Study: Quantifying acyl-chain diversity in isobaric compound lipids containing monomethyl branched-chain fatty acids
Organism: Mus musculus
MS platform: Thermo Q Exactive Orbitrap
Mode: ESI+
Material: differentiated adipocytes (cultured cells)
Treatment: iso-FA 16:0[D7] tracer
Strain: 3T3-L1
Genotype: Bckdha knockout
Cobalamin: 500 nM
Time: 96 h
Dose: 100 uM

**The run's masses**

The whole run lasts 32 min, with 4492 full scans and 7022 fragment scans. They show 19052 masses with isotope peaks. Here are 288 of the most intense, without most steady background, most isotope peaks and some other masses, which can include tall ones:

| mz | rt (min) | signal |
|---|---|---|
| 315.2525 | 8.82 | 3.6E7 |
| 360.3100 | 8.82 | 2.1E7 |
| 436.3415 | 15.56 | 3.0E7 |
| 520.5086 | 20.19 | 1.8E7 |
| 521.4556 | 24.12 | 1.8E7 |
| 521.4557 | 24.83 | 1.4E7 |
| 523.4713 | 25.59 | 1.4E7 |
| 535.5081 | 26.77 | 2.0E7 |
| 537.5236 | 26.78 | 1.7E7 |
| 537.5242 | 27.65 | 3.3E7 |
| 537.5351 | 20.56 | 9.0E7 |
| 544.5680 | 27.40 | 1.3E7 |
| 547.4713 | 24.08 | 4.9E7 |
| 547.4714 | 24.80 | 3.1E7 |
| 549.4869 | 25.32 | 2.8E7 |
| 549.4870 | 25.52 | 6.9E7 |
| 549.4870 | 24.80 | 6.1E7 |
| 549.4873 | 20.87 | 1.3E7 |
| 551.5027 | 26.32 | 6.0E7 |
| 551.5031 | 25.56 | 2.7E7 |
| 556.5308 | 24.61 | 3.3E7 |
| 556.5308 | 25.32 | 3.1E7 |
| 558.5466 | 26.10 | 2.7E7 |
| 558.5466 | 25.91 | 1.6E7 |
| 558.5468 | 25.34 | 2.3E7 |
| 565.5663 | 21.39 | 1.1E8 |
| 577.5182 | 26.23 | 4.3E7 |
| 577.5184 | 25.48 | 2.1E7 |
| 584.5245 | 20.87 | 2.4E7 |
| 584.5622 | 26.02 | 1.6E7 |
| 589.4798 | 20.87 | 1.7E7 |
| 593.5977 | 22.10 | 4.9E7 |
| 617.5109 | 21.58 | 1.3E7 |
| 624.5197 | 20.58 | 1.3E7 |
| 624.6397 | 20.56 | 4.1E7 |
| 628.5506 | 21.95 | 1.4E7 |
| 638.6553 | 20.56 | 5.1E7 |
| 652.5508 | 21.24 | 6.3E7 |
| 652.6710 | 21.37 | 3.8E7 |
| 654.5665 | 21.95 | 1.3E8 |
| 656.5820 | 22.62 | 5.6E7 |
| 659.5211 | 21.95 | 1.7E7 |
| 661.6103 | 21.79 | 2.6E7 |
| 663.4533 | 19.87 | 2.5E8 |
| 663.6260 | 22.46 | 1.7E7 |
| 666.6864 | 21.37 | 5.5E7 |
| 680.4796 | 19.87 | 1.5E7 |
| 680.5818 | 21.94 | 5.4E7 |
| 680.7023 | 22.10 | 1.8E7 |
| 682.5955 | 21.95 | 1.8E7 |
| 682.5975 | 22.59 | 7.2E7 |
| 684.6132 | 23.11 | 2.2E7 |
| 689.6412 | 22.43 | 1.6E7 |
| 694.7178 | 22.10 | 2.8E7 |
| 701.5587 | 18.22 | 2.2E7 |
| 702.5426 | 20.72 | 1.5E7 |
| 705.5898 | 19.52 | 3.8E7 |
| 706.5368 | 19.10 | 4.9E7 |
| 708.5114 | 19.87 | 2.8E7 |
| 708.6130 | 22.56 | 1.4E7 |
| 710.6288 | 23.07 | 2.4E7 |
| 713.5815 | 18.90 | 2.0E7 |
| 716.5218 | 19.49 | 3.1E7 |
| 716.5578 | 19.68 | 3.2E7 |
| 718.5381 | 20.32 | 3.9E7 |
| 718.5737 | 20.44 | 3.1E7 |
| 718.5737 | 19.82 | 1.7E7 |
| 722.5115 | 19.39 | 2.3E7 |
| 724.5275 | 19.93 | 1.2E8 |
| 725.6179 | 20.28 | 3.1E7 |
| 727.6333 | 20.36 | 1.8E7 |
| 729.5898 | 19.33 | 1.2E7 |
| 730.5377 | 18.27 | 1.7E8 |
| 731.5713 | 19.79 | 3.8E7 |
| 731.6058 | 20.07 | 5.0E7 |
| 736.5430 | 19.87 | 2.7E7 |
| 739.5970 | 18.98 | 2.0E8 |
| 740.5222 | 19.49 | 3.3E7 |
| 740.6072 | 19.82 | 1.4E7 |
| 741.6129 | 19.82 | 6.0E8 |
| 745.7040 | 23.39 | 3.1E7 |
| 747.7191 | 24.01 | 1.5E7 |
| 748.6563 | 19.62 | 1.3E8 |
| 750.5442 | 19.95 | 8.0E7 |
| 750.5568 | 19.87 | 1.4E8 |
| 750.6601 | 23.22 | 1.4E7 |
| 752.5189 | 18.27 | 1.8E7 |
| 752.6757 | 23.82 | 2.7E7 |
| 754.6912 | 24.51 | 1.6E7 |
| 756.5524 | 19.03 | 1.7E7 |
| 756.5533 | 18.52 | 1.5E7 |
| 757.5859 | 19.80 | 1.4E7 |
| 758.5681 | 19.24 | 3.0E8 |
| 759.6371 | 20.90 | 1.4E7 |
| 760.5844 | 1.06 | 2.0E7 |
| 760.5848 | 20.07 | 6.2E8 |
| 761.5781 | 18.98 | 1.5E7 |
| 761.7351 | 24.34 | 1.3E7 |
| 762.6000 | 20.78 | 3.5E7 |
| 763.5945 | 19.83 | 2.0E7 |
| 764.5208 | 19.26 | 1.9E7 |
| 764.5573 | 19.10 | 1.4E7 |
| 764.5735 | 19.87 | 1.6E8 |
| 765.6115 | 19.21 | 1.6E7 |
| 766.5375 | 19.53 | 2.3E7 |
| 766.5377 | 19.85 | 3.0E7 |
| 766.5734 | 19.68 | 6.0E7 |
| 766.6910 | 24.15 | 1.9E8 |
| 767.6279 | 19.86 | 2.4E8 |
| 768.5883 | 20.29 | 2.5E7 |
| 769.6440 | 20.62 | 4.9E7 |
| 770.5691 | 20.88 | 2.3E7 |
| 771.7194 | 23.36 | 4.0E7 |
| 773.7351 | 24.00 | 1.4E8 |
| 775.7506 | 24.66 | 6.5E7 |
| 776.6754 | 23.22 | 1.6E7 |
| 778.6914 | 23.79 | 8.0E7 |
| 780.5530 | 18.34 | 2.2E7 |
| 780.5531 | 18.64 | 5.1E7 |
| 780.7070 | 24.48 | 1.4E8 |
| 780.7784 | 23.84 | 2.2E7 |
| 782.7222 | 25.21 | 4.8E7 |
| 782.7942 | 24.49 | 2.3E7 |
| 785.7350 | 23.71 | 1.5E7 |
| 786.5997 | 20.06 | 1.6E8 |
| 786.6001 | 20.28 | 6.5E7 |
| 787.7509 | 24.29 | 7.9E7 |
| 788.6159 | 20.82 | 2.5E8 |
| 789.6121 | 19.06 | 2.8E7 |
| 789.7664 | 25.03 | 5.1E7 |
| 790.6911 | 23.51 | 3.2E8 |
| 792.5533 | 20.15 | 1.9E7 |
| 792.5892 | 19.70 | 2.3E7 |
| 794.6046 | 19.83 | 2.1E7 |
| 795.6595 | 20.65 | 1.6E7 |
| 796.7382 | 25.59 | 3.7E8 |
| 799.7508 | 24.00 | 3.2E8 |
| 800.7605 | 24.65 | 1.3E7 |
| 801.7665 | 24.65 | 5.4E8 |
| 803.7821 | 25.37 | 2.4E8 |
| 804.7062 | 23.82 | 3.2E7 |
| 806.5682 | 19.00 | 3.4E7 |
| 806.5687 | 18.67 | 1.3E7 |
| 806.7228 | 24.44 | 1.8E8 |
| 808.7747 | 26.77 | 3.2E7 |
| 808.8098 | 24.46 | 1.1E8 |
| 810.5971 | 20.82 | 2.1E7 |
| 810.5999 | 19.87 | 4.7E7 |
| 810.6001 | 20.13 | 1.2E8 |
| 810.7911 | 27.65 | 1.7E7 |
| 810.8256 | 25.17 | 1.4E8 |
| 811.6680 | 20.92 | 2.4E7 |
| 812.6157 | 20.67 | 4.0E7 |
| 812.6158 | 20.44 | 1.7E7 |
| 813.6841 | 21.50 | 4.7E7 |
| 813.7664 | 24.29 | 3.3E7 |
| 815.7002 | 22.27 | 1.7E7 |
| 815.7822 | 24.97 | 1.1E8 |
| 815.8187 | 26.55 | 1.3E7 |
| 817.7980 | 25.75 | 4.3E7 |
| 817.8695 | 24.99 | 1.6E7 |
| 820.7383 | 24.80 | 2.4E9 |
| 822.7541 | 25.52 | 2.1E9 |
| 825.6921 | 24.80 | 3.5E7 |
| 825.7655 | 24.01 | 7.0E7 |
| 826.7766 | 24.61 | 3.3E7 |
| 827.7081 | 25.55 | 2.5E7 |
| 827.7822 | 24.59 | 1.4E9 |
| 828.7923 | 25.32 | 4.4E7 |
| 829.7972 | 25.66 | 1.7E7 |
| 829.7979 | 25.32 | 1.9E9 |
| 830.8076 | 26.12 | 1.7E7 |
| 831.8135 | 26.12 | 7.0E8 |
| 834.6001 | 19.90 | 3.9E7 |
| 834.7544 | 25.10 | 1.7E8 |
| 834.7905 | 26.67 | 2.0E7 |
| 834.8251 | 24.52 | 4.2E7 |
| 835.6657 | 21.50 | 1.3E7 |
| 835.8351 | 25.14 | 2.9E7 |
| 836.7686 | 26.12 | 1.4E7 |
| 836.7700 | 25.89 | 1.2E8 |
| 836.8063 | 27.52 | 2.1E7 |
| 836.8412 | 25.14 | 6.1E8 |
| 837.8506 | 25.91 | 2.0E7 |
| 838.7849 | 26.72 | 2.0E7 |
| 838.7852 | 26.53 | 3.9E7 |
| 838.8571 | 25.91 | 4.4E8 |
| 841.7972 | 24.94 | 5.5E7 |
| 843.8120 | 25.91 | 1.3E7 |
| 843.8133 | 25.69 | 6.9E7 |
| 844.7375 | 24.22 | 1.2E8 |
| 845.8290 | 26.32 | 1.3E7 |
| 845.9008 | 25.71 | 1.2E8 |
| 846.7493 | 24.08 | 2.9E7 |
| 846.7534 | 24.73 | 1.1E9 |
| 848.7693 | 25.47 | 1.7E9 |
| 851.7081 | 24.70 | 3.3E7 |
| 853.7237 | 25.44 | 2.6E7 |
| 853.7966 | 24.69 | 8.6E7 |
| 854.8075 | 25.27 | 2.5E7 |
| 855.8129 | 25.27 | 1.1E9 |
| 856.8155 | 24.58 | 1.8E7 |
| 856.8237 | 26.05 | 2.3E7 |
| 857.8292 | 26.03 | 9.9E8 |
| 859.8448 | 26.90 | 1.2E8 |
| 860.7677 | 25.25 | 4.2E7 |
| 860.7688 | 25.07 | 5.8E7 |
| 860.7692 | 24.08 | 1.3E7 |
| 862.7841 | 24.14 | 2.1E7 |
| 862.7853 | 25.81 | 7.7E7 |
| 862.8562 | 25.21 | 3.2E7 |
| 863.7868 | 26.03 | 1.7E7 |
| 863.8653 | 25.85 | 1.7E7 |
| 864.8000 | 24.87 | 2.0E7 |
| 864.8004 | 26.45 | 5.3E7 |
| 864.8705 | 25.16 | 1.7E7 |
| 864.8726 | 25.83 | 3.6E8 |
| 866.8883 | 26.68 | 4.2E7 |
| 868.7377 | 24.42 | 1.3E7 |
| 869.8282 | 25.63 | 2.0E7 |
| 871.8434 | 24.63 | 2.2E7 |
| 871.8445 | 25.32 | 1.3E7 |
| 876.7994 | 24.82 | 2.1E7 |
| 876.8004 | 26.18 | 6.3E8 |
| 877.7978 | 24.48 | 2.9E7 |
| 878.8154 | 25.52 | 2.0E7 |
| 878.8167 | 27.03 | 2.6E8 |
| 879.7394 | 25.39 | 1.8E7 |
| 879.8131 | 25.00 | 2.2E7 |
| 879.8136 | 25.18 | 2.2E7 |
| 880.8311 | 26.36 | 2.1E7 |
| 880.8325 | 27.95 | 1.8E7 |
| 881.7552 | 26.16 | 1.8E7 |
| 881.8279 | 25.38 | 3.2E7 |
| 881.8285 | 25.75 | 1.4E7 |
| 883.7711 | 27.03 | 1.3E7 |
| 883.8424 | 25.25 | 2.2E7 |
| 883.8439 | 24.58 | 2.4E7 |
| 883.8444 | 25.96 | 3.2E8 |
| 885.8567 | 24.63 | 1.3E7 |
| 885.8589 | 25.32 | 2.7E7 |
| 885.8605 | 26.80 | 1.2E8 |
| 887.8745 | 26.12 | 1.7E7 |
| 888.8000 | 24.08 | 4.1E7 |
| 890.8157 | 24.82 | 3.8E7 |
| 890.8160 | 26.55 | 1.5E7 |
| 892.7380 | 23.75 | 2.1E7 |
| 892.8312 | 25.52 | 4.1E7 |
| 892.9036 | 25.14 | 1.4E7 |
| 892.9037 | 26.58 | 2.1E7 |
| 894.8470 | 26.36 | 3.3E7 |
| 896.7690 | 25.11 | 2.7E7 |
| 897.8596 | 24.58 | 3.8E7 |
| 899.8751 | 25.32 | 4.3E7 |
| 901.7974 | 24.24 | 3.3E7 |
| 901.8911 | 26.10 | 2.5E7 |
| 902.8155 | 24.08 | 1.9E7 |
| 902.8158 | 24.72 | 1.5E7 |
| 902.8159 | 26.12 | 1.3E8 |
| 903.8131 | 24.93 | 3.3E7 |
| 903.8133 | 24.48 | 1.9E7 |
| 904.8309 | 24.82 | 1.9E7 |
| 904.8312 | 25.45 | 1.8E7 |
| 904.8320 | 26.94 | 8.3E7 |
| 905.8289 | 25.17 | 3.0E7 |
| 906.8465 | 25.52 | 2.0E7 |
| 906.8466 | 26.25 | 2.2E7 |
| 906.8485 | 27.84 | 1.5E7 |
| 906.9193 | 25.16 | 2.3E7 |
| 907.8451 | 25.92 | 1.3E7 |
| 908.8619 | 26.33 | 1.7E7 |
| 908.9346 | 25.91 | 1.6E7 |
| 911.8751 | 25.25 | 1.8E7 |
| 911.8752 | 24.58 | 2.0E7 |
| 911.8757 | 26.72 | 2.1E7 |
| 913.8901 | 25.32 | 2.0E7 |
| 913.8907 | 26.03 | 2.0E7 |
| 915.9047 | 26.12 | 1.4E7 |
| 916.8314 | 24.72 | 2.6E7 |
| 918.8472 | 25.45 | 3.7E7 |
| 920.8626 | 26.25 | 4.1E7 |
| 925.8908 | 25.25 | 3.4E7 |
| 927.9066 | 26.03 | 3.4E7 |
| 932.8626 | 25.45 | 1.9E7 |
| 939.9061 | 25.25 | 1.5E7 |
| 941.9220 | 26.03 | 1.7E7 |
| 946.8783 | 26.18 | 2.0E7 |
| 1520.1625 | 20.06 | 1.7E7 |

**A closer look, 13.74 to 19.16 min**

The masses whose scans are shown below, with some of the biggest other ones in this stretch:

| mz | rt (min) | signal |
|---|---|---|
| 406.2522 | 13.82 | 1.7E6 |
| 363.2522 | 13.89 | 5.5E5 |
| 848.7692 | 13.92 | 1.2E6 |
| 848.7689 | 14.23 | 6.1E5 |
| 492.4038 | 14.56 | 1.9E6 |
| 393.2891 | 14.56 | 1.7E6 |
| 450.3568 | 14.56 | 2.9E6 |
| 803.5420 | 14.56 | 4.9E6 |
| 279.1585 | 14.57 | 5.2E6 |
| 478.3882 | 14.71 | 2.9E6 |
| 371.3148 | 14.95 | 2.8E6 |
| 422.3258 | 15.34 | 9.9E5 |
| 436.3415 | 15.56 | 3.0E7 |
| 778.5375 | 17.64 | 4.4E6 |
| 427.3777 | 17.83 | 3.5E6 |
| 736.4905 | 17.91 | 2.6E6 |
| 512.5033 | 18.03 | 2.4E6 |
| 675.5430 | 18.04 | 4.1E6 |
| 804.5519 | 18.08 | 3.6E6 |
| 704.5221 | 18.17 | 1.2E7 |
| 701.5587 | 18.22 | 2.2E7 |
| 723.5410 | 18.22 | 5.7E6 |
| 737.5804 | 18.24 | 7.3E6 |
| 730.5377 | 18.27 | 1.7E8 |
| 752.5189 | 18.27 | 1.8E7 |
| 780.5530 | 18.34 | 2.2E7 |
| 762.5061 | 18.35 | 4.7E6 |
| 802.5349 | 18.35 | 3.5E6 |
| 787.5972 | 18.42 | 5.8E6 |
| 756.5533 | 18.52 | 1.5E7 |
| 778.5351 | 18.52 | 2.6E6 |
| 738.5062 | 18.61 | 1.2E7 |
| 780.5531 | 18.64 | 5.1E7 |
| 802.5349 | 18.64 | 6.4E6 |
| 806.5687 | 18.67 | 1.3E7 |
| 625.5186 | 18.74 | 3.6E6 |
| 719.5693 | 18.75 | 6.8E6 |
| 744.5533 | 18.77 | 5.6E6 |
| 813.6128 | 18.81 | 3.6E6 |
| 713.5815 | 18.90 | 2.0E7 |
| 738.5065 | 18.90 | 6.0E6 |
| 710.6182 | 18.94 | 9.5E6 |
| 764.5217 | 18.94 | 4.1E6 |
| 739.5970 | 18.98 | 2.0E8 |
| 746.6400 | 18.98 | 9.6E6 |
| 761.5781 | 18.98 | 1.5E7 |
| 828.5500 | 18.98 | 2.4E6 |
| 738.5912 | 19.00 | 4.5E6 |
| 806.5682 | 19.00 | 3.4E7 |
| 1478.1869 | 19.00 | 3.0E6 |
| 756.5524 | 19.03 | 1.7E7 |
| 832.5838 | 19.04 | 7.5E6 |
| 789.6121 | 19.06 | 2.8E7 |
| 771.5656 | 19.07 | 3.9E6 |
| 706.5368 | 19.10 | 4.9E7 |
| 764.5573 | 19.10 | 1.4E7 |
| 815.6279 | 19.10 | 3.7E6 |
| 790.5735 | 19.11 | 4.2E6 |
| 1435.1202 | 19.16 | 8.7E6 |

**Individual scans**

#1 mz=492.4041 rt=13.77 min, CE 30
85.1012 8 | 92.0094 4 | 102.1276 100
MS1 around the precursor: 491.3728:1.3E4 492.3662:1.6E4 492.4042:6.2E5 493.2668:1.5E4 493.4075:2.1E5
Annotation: Best ion formula, uncertain: C30H54NO4+.
Assigned peaks:
85.1012 C6H13+
102.1276 C6H16N+

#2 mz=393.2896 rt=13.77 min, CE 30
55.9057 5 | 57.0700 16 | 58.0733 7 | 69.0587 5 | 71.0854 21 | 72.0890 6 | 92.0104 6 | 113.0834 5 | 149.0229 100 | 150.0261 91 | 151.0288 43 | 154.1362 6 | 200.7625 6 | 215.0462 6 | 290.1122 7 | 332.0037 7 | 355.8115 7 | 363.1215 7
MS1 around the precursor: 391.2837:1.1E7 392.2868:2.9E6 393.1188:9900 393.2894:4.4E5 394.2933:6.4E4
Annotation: By mass alone: 71.0854 C5H11+, 57.0700 C4H9+.

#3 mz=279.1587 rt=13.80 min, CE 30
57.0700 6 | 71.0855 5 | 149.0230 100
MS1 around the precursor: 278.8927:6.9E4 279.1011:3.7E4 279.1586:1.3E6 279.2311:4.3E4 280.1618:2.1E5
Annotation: Tentatively MEHP, CCCCC(CC)COC(=O)c1ccccc1C(=O)O (C16H22O4, [M+H]+). Class: Benzene and substituted derivatives.
Structure candidates for C16H22O4 [M+H]+, most likely first:
MEHP, CCCCC(CC)COC(=O)c1ccccc1C(=O)O 66%
Octyl hydrogen phthalate, CCCCCCCCOC(=O)c1ccccc1C(=O)O 4%
none of these 30%
Assigned peaks:
57.0700 C4H9+
71.0855 C5H11+
149.0230 C8H5O3+

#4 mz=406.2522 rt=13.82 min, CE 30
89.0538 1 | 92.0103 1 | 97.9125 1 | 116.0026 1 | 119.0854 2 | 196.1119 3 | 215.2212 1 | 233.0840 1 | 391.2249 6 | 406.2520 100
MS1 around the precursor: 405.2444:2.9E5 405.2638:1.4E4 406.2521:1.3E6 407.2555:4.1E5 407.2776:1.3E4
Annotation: Composition C30H32N+; not identified further. A better scan would help confirm this.

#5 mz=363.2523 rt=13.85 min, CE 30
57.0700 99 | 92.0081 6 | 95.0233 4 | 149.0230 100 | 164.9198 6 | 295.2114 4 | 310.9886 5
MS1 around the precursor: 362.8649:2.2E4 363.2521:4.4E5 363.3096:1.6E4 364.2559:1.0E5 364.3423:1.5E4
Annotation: C22H35O4+; most likely C22H34O4 as [M+H]+. No structure assigned. Class: Benzene and substituted derivatives.
Structure candidates for C22H34O4 [M+H]+, most likely first:
Diisoheptyl phthalate, CC(C)CCCCOC(=O)c1ccccc1C(=O)OCCCCC(C)C 23%
Diheptyl phthalate, CCCCCCCOC(=O)c1ccccc1C(=O)OCCCCCCC 18%
none of these 59%
Assigned peaks:
57.0700 C4H9+
149.0230 C8H5O3+

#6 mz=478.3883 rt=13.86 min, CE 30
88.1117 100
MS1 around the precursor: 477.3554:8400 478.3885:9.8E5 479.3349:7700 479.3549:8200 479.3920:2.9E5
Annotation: Best ion formula, uncertain: C29H52NO4+.
Assigned peaks:
88.1117 C5H14N+

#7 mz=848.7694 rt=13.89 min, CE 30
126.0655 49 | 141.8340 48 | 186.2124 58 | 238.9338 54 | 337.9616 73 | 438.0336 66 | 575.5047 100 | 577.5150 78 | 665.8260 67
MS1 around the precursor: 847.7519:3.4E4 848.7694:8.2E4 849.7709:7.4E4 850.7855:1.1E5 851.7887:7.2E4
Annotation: Best ion formula, uncertain: C53H102NO6+. Much of the strong signal is not assigned to this ion.

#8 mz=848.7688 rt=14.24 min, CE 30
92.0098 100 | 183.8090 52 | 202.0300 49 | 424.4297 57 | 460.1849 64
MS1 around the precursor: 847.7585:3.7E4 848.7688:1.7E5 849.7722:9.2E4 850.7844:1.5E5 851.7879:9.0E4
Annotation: Best ion formula, uncertain: C53H102NO6+.

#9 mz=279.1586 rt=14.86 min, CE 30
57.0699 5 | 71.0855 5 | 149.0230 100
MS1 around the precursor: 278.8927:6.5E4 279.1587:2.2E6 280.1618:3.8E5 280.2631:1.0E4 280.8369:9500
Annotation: Tentatively MEHP, CCCCC(CC)COC(=O)c1ccccc1C(=O)O (C16H22O4, [M+H]+). Class: Benzene and substituted derivatives.
Structure candidates for C16H22O4 [M+H]+, most likely first:
MEHP, CCCCC(CC)COC(=O)c1ccccc1C(=O)O 66%
Octyl hydrogen phthalate, CCCCCCCCOC(=O)c1ccccc1C(=O)O 4%
none of these 30%
Assigned peaks:
57.0699 C4H9+
71.0855 C5H11+
149.0230 C8H5O3+

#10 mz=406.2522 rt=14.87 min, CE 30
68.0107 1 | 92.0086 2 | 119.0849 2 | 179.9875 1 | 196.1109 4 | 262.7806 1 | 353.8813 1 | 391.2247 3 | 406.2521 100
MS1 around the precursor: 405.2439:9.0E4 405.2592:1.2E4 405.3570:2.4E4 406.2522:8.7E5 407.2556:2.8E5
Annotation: Composition C30H32N+; not identified further. A better scan would help confirm this.

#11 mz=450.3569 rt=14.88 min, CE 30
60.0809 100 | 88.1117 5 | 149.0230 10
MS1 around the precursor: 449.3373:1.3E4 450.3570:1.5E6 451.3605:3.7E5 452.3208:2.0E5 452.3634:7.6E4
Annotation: Best ion formula, uncertain: C27H48NO4+.
Assigned peaks:
60.0809 C3H10N+
88.1117 C5H14N+
149.0230 C8H5O3+

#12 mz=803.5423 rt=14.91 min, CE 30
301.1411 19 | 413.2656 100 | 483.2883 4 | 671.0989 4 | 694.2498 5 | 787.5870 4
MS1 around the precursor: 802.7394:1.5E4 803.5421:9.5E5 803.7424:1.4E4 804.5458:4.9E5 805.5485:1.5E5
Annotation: Best ion formula, uncertain: C48H76NaO8+.
Assigned peaks:
301.1411 C16H22NaO4+
413.2656 C24H38NaO4+

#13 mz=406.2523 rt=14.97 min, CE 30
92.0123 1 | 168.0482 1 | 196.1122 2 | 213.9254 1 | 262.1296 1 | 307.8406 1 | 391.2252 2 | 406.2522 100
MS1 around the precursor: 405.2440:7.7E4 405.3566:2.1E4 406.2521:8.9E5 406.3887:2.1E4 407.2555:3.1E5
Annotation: [M+H]+ of C30H31N, probably diAMS, CC(C)(c1ccccc1)c1ccc(Nc2ccc(C(C)(C)c3ccccc3)cc2)cc1.

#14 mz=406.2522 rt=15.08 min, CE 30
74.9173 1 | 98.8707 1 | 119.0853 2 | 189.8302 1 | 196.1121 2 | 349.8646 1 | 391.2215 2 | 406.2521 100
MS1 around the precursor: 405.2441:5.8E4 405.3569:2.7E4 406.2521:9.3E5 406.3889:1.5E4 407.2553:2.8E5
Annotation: Composition C30H32N+; not identified further. A better scan would help confirm this.

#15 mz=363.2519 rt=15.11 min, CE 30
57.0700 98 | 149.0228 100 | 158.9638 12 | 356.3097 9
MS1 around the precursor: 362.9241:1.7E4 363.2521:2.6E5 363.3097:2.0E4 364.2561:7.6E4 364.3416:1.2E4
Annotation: C22H35O4+; most likely C22H34O4 as [M+H]+. No structure assigned. Class: Benzene and substituted derivatives.
Structure candidates for C22H34O4 [M+H]+, most likely first:
Diisoheptyl phthalate, CC(C)CCCCOC(=O)c1ccccc1C(=O)OCCCCC(C)C 23%
Diheptyl phthalate, CCCCCCCOC(=O)c1ccccc1C(=O)OCCCCCCC 18%
none of these 59%
Assigned peaks:
57.0700 C4H9+
149.0228 C8H5O3+

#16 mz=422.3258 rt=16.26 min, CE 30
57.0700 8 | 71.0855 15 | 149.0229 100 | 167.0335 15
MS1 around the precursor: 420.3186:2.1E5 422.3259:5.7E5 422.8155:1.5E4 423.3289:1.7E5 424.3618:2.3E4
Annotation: C25H44NO4+; most likely C25H40O4 as [M+NH4]+. No structure assigned. Class: Benzene and substituted derivatives.
Assigned peaks:
57.0700 C4H9+
71.0855 C5H11+
149.0229 C8H5O3+
167.0335 C8H7O4+

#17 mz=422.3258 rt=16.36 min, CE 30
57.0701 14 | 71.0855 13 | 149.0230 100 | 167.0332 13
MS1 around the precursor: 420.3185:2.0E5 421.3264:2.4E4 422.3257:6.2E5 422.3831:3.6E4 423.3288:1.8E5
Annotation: C25H44NO4+; most likely C25H40O4 as [M+NH4]+. No structure assigned. Class: Benzene and substituted derivatives.
Assigned peaks:
57.0701 C4H9+
71.0855 C5H11+
149.0230 C8H5O3+
167.0332 C8H7O4+

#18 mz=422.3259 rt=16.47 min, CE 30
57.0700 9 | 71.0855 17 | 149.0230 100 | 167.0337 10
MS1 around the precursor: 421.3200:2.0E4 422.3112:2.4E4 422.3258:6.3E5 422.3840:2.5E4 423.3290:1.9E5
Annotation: C25H44NO4+; most likely C25H40O4 as [M+NH4]+. No structure assigned. Class: Benzene and substituted derivatives.
Assigned peaks:
57.0700 C4H9+
71.0855 C5H11+
149.0230 C8H5O3+
167.0337 C8H7O4+

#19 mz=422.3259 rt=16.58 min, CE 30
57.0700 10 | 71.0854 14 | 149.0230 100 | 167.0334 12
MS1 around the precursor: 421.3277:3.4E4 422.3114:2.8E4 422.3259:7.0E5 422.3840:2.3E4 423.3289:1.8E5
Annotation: C25H44NO4+; most likely C25H40O4 as [M+NH4]+. No structure assigned. Class: Benzene and substituted derivatives.
Assigned peaks:
57.0700 C4H9+
71.0854 C5H11+
149.0230 C8H5O3+
167.0334 C8H7O4+

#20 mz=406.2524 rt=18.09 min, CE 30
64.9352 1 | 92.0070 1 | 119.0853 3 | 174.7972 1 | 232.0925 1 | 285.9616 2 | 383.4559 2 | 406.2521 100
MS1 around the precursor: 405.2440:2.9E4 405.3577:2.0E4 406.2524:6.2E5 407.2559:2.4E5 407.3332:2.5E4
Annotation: Best ion formula, uncertain: C30H32N+. A better scan would help confirm this.

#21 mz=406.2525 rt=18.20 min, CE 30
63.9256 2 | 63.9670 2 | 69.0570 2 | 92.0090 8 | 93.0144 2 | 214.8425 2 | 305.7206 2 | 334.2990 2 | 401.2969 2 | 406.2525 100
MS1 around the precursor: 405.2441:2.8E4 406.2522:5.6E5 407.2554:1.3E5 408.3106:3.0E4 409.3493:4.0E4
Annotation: Best ion formula, uncertain: C30H32N+. A better scan would help confirm this.

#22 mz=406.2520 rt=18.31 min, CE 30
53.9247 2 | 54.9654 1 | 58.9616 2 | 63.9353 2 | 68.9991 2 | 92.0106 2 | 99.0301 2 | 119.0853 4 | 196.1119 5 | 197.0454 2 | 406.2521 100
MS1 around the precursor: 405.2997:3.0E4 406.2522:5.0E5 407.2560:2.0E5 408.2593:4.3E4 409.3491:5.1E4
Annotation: [M+H]+ of C30H31N, probably diAMS, CC(C)(c1ccccc1)c1ccc(Nc2ccc(C(C)(C)c3ccccc3)cc2)cc1.

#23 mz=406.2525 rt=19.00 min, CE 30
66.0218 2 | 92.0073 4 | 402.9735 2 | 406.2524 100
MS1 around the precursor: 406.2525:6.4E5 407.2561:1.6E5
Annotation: Best ion formula, uncertain: C30H32N+. A better scan would help confirm this.

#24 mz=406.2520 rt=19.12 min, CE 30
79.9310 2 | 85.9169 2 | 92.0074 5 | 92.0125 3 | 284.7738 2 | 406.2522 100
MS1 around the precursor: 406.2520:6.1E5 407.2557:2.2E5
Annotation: Best ion formula, uncertain: C30H32N+. A better scan would help confirm this.

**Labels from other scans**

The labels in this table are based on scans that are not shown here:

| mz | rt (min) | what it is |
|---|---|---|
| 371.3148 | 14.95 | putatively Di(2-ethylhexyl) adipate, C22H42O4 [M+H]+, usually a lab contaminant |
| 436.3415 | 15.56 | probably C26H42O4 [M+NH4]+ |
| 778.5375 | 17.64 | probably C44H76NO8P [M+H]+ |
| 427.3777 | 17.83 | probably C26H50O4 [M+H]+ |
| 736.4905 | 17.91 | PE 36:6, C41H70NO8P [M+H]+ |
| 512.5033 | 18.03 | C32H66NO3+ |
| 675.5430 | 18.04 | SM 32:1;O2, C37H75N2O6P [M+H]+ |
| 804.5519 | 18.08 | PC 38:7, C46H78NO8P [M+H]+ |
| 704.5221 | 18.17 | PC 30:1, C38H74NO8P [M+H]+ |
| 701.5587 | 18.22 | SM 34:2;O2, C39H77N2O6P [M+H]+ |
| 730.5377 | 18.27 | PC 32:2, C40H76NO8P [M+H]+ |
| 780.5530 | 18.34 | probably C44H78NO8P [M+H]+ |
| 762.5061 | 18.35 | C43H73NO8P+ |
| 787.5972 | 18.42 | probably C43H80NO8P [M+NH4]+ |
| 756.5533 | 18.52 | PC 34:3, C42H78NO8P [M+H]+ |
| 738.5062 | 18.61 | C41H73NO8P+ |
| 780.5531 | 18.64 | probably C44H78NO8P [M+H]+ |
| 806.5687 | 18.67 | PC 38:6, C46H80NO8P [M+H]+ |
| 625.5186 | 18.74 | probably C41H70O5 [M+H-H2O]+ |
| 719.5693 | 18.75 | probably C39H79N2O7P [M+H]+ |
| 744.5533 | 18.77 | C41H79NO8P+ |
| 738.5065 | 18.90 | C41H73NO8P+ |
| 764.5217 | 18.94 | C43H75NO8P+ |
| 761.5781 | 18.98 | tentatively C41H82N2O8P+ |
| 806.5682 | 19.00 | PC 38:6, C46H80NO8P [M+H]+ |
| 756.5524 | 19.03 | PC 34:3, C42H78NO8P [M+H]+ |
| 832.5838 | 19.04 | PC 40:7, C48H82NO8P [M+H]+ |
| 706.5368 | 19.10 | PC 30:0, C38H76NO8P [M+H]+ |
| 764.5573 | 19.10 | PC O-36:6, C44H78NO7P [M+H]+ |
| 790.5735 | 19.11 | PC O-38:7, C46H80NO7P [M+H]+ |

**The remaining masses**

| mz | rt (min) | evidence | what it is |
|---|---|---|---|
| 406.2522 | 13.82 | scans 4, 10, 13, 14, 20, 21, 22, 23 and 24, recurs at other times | likely diAMS, C30H31N [M+H]+, usually a lab contaminant (perhaps background, or a peak's tail) |
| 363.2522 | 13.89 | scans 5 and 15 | probably C22H34O4 [M+H]+ |
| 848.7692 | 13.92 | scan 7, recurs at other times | tentatively C53H102NO6+ (the spectrum may be mixed) (perhaps background, or a peak's tail) |
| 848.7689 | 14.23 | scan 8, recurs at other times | tentatively C53H102NO6+ (perhaps background, or a peak's tail) |
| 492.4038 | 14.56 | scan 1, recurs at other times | tentatively C30H54NO4+ (perhaps background, or a peak's tail) |
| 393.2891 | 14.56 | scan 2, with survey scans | probably an isotope peak of 391.2834 |
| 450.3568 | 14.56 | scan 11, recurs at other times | tentatively C27H48NO4+ (perhaps background, or a peak's tail) |
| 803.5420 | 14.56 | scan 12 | tentatively C48H76NaO8+ |
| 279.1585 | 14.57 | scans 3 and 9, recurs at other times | tentatively MEHP, C16H22O4 [M+H]+, usually a lab contaminant (perhaps background, or a peak's tail) |
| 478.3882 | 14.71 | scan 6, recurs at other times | tentatively C29H52NO4+ (perhaps background, or a peak's tail) |
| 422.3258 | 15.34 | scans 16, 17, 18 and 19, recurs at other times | probably C25H40O4 [M+NH4]+ (perhaps background, or a peak's tail) |
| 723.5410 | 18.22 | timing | probably [M+Na]+ of the molecule that gives 701.5587 (SM 34:2;O2) |
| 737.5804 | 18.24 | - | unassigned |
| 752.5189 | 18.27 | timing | probably [M+Na]+ of the molecule that gives 730.5377 (PC 32:2) |
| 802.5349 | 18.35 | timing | probably [M+Na]+ of the molecule that gives 780.5530 (C44H78NO8P) |
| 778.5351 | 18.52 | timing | probably [M+Na]+ of the molecule that gives 756.5533 (PC 34:3) |
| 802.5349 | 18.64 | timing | probably [M+Na]+ of the molecule that gives 780.5531 (C44H78NO8P) |
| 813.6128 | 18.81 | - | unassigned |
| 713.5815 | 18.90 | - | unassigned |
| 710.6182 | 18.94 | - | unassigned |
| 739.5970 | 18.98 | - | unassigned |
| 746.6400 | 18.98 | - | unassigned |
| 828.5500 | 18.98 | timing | probably [M+Na]+ of the molecule that gives 806.5682 (PC 38:6) |
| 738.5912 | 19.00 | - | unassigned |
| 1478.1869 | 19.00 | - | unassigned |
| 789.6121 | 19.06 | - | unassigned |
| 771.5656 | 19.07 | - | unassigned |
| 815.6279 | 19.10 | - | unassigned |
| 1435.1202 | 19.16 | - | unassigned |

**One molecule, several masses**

- At 18.22 min, 2 masses probably come from one molecule, SM 34:2;O2 (C39H77N2O6P): 701.5587 [M+H]+ and 723.5410 [M+Na]+.
- At 18.27 min, 2 masses probably come from one molecule, PC 32:2 (C40H76NO8P): 730.5377 [M+H]+ and 752.5189 [M+Na]+.
- At 18.34 min, 2 masses probably come from one molecule, C44H78NO8P: 780.5530 [M+H]+ and 802.5349 [M+Na]+.
- At 18.52 min, 2 masses probably come from one molecule, PC 34:3 (C42H78NO8P): 756.5533 [M+H]+ and 778.5351 [M+Na]+.
- At 18.64 min, 2 masses probably come from one molecule, C44H78NO8P: 780.5531 [M+H]+ and 802.5349 [M+Na]+.
- At 19.00 min, 2 masses probably come from one molecule, PC 38:6 (C46H80NO8P): 806.5682 [M+H]+ and 828.5500 [M+Na]+.